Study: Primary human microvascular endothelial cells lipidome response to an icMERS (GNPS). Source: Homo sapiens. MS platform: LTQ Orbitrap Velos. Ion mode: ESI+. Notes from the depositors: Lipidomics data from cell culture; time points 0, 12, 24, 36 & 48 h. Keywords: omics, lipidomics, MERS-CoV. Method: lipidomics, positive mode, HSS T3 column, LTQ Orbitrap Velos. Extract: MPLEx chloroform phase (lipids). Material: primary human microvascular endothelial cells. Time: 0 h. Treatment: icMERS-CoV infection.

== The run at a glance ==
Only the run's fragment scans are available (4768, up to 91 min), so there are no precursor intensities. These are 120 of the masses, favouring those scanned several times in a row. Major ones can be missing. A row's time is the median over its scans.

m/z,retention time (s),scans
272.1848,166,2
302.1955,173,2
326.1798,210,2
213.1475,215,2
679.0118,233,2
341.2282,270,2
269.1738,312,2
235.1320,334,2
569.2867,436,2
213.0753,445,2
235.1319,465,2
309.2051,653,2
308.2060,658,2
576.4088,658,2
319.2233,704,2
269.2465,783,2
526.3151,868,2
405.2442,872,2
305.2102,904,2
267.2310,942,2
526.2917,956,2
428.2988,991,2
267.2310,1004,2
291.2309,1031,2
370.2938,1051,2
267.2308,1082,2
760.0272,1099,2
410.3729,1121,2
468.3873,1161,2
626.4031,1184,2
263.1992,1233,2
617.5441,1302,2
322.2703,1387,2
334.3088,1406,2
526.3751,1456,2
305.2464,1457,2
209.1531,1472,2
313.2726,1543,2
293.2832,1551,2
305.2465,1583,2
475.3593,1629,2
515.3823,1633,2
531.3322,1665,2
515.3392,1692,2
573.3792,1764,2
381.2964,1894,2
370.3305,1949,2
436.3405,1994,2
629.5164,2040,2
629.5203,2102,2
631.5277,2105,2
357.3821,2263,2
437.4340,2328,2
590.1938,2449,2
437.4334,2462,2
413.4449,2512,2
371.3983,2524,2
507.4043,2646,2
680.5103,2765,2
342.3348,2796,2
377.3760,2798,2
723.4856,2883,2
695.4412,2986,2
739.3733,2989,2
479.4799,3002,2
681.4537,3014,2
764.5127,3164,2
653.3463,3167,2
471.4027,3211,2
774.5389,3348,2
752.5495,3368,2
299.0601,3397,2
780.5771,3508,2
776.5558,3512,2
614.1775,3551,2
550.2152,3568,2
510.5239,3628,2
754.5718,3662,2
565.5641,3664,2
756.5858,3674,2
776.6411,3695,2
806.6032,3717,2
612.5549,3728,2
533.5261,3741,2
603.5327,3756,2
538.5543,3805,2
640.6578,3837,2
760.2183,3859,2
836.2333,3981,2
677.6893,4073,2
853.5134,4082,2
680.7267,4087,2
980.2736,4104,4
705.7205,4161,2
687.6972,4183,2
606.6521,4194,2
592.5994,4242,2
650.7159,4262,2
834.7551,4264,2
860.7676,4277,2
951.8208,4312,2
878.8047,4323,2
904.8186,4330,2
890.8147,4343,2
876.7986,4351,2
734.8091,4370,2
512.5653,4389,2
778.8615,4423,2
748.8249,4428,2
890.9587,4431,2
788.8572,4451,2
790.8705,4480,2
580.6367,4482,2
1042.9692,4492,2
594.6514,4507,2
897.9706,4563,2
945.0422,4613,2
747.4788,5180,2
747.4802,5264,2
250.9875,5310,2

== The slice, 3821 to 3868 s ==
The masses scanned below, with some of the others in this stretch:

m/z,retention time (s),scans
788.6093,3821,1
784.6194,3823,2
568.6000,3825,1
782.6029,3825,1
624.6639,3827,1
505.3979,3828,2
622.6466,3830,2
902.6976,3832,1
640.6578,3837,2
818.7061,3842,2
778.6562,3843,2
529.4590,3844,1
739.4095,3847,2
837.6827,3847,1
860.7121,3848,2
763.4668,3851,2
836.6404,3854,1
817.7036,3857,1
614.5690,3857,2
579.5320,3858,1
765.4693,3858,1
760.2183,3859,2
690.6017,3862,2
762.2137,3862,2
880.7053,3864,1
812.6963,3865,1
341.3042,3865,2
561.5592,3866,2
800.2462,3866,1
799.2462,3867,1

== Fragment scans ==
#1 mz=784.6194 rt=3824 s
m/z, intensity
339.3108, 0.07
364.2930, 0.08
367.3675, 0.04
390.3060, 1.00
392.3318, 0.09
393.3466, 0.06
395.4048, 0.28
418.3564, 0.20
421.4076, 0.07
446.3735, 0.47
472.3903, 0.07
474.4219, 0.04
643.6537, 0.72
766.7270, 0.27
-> Ion formula probably C45H87NO7P+. This scan alone may not settle the call.

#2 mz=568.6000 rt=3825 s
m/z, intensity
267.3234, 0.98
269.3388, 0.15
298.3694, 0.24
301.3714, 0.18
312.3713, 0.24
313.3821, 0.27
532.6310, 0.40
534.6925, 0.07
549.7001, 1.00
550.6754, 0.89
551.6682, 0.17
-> Ion formula probably C37H78NO2+. This scan alone may not settle the call.

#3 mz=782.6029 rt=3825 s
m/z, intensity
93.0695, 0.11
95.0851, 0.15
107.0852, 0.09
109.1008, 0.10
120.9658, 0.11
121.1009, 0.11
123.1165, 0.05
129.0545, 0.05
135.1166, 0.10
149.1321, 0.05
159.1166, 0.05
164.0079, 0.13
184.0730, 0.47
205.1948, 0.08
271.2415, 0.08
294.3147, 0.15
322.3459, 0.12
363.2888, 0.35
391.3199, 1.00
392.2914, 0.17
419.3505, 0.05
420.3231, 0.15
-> The ion is C45H85NO7P+. Confidence 0.97. Class: Glycerophospholipids.
Peak assignments:
93.0695: C7H9+
95.0851: C7H11+
107.0852: C8H11+
109.1008: C8H13+
121.1009: C9H13+
123.1165: C9H15+
129.0545: C6H9O3+
135.1166: C10H15+
149.1321: C11H17+
159.1166: C12H15+
184.0730: C5H15NO4P+
205.1948: C15H25+
271.2415: C20H31+
294.3147: C20H40N+
322.3459: C22H44N+
363.2888: C23H39O3+
391.3199: C25H43O3+
392.2914: C20H43NO4P+
419.3505: C27H47O3+
420.3231: C22H47NO4P+

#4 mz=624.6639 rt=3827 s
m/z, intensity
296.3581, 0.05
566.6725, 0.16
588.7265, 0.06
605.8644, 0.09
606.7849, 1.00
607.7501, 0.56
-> The ion is C41H86NO2+. This scan alone may not settle the call.

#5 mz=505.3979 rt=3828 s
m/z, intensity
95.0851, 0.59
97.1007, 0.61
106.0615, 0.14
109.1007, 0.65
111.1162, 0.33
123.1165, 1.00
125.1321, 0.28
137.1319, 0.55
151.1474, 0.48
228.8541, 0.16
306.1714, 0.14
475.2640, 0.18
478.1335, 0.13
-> Small ions: 151.1474 C11H19+, 137.1319 C10H17+, 125.1321 C9H17+, 123.1165 C9H15+, 111.1162 C8H15+, 109.1007 C8H13+, 97.1007 C7H13+, 95.0851 C7H11+. Formula: undetermined. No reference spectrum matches.

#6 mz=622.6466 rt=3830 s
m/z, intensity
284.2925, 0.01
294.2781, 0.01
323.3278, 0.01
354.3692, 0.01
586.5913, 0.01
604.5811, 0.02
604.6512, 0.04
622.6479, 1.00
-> Ion formula probably C41H84NO2+. This scan alone may not settle the call.

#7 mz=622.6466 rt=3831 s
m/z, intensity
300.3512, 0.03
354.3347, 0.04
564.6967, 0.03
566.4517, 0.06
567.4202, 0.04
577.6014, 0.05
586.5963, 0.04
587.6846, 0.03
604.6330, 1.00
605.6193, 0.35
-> Ion formula probably C41H84NO2+.

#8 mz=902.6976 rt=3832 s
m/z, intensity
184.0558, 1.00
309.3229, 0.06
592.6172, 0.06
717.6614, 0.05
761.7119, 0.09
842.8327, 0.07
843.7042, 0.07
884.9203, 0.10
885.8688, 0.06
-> Ion formula probably C54H97NO7P+. This scan alone may not settle the call. Some main peaks are unassigned, so the spectrum may be mixed.

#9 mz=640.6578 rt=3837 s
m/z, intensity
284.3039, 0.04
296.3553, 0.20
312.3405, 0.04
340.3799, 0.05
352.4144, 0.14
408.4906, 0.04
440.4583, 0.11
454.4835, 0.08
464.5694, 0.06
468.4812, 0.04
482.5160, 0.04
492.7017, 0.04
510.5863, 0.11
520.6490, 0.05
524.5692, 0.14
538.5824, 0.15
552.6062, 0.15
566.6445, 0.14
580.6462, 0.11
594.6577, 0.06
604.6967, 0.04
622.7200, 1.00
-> Reads as inorganic or metal-containing ion. Confidence 0.65.

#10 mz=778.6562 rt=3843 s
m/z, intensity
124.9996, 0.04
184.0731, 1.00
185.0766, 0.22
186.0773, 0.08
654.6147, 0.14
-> A weak lead: PC O-36:0, C44H90NO7P, [M+H]+. What was isolated is the M+2 isotope of that ion. Confidence 0.61.

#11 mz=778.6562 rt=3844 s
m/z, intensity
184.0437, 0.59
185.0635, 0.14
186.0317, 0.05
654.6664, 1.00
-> A weak lead: PC O-36:0, C44H90NO7P, [M+H]+. What was isolated is the M+2 isotope of that ion. Confidence 0.61.

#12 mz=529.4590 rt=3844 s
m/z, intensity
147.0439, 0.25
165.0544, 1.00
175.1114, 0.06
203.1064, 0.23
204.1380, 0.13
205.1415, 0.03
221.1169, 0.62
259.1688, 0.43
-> Tentatively CCCCCCCCCCCCCCCCCCOC(=O)C=Cc1cc(C(C)(C)C)c(O)c(C(C)(C)C)c1 or a related isomer (C35H60O3, [M+H]+). Confidence 0.70.
Peak assignments:
147.0439: C9H7O2+
165.0544: C9H9O3+
175.1114: C12H15O+
203.1064: C13H15O2+
221.1169: C13H17O3+
259.1688: C17H23O2+

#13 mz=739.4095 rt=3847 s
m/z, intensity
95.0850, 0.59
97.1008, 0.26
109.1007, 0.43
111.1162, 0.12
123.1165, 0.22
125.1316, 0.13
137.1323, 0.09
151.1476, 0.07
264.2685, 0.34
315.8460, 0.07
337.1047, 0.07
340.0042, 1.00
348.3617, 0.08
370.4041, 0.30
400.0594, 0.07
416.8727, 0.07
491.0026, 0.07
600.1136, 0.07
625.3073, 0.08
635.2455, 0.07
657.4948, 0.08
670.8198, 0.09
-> Small ions: 151.1476 C11H19+, 137.1323 C10H17+, 125.1316 C9H17+, 123.1165 C9H15+, 111.1162 C8H15+, 109.1007 C8H13+, 97.1008 C7H13+, 95.0850 C7H11+. Formula: undetermined. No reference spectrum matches.

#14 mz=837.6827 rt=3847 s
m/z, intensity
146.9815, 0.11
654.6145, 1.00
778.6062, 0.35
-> Probably SM 42:1;O2, C47H95N2O6P, as [M+Na]+. Confidence 0.83.
Peak assignments:
146.9815: C2H5NaO4P+
778.6062: C44H86NNaO6P+

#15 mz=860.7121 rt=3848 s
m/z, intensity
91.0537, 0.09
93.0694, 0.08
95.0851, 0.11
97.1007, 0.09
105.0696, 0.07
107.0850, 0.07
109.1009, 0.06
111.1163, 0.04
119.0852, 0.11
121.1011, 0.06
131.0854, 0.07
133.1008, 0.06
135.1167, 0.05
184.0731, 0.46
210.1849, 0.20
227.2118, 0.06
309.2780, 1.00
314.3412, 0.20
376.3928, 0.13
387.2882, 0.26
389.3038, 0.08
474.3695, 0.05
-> Small ions: 133.1008 C10H13+, 131.0854 C10H11+, 121.1011 C9H13+, 119.0852 C9H11+, 109.1009 C8H13+, 107.0850 C8H11+, 105.0696 C8H9+, 97.1007 C7H13+, 95.0851 C7H11+, 93.0694 C7H9+, 91.0537 C7H7+. Formula: undetermined. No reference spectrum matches.

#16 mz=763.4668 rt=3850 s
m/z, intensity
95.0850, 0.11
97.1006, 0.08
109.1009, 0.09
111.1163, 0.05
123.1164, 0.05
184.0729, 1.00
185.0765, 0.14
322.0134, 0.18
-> Small ions: 123.1164 C9H15+, 111.1163 C8H15+, 109.1009 C8H13+, 97.1006 C7H13+, 95.0850 C7H11+. Formula: undetermined. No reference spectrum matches.

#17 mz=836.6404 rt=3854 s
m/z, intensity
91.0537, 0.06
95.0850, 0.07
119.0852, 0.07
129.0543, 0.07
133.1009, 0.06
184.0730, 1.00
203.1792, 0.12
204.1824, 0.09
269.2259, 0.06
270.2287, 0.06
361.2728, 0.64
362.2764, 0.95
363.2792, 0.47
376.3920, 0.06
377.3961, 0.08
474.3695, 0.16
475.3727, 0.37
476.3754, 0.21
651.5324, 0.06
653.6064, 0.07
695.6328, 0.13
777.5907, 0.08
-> Ion formula probably C49H89NO7P+. What was isolated is the M+2 isotope of that ion. Confidence 0.72.

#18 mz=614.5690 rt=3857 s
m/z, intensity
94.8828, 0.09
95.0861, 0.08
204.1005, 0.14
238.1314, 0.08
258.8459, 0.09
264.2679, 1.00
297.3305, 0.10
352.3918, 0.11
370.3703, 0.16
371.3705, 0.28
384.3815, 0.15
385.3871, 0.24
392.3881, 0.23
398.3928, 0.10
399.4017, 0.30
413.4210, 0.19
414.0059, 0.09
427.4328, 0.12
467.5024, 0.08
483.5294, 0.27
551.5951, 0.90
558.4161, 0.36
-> Ion formula probably C37H76NO5+. This scan alone may not settle the call.

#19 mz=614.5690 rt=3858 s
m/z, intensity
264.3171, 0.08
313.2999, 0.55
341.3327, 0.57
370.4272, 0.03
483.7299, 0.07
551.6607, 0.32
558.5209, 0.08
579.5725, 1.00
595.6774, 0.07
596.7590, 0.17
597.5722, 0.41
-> Ion formula probably C37H76NO5+. This scan alone may not settle the call.

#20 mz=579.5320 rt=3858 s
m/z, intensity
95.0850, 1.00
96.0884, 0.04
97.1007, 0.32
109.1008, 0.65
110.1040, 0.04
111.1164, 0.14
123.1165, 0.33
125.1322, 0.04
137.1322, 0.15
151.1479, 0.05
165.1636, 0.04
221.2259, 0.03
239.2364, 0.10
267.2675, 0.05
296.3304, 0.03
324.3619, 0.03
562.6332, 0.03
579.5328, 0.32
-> Ion formula probably C37H71O4+.
Peak assignments:
95.0850: C7H11+
97.1007: C7H13+
109.1008: C8H13+
111.1164: C8H15+
123.1165: C9H15+
137.1322: C10H17+
151.1479: C11H19+
239.2364: C16H31O+
267.2675: C18H35O+
579.5328: C37H71O4+ precursor

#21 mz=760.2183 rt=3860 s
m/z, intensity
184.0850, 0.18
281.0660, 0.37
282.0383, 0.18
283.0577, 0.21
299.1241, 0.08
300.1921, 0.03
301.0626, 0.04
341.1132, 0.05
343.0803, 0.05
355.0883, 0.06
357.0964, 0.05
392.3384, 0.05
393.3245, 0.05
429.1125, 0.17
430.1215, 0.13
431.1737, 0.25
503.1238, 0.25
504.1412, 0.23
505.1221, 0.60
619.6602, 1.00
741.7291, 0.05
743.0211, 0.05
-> Reads as siloxane background ion. This scan alone may not settle the call. Confidence 0.93.

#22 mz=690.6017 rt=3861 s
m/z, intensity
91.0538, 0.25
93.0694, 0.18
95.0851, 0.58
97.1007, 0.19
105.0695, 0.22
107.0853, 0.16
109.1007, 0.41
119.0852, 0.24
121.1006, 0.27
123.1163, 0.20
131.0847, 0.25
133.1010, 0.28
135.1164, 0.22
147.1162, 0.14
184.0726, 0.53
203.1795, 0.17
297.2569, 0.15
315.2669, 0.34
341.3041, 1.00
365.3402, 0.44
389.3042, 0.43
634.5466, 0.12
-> Small ions: 147.1162 C11H15+, 135.1164 C10H15+, 133.1010 C10H13+, 131.0847 C10H11+, 123.1163 C9H15+, 121.1006 C9H13+, 119.0852 C9H11+, 109.1007 C8H13+, 107.0853 C8H11+, 105.0695 C8H9+, 97.1007 C7H13+, 95.0851 C7H11+, 93.0694 C7H9+, 91.0538 C7H7+. Formula: undetermined. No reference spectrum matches.

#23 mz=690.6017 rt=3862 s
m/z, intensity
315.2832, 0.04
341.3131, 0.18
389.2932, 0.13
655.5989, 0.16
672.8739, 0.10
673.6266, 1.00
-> Reads as inorganic or metal-containing ion. Confidence 0.80.

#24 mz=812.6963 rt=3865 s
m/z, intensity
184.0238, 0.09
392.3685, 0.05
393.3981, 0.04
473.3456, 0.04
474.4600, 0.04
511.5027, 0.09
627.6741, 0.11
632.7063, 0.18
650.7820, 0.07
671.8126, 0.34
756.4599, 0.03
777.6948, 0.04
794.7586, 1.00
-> Ion formula probably C48H94NO8+. This scan alone may not settle the call. Some main peaks are unassigned, so the spectrum may be mixed.

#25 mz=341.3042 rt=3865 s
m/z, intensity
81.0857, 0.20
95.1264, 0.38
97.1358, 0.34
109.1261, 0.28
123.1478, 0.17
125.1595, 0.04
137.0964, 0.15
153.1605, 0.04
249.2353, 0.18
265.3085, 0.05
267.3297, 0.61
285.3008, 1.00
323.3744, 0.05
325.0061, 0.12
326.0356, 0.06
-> The ion is C21H41O3+. This scan alone may not settle the call.

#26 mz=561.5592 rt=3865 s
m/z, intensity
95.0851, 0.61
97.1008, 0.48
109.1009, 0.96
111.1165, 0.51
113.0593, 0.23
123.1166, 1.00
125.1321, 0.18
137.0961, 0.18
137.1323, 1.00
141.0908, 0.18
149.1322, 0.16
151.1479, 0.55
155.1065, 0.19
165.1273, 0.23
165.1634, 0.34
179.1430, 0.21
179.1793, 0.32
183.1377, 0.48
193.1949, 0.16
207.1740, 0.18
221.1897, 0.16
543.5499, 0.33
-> Ion formula probably C38H73O2+. Confidence 0.78.
Peak assignments:
95.0851: C7H11+
97.1008: C7H13+
109.1009: C8H13+
111.1165: C8H15+
113.0593: C6H9O2+
123.1166: C9H15+
125.1321: C9H17+
137.0961: C9H13O+
137.1323: C10H17+
141.0908: C8H13O2+
149.1322: C11H17+
151.1479: C11H19+
155.1065: C9H15O2+
165.1273: C11H17O+
165.1634: C12H21+
179.1430: C12H19O+
179.1793: C13H23+
183.1377: C11H19O2+
193.1949: C14H25+
207.1740: C14H23O+
221.1897: C15H25O+
543.5499: C38H71O+

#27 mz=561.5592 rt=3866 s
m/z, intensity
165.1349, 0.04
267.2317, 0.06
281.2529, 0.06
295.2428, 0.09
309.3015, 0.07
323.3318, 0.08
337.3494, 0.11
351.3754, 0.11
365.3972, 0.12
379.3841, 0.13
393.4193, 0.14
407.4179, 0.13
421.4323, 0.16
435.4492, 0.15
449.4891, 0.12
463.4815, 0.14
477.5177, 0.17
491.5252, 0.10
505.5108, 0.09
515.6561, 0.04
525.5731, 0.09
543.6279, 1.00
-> Ion formula probably C38H73O2+. This scan alone may not settle the call. Some main peaks are unassigned, so the spectrum may be mixed.

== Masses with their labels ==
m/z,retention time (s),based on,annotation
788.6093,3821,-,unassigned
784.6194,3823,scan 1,tentatively C45H87NO7P+
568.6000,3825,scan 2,tentatively C37H78NO2+
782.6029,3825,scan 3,C45H85NO7P+
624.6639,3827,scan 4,probably C41H86NO2+
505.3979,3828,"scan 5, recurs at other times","unassigned (perhaps background, or a peak's tail)"
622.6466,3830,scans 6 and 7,tentatively C41H84NO2+
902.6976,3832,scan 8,tentatively C54H97NO7P+ (the spectrum may be mixed)
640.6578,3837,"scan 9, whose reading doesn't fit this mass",unassigned
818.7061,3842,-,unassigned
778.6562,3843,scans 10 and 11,perhaps an isotope peak of C44H91NO7P+
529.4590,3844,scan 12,"tentatively CCCCCCCCCCCCCCCCCCOC(=O)C=Cc1cc(C(C)(C)C)c(O)c(C(C)(C)C)c1 or an isomer, C35H60O3 [M+H]+, usually a lab contaminant"
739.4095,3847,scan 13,unassigned
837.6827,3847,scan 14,"likely SM 42:1;O2, C47H95N2O6P [M+Na]+"
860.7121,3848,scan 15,unassigned
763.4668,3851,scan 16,unassigned
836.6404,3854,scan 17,perhaps an isotope peak of C49H89NO7P+
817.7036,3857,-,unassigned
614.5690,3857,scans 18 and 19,tentatively C37H76NO5+
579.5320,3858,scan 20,tentatively C37H71O4+
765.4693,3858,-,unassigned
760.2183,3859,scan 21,probably a siloxane background ion
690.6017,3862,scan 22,unassigned
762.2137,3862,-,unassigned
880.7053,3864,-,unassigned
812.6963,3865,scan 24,tentatively C48H94NO8+ (the spectrum may be mixed)
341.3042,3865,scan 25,probably C21H41O3+
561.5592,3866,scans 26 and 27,tentatively C38H73O2+
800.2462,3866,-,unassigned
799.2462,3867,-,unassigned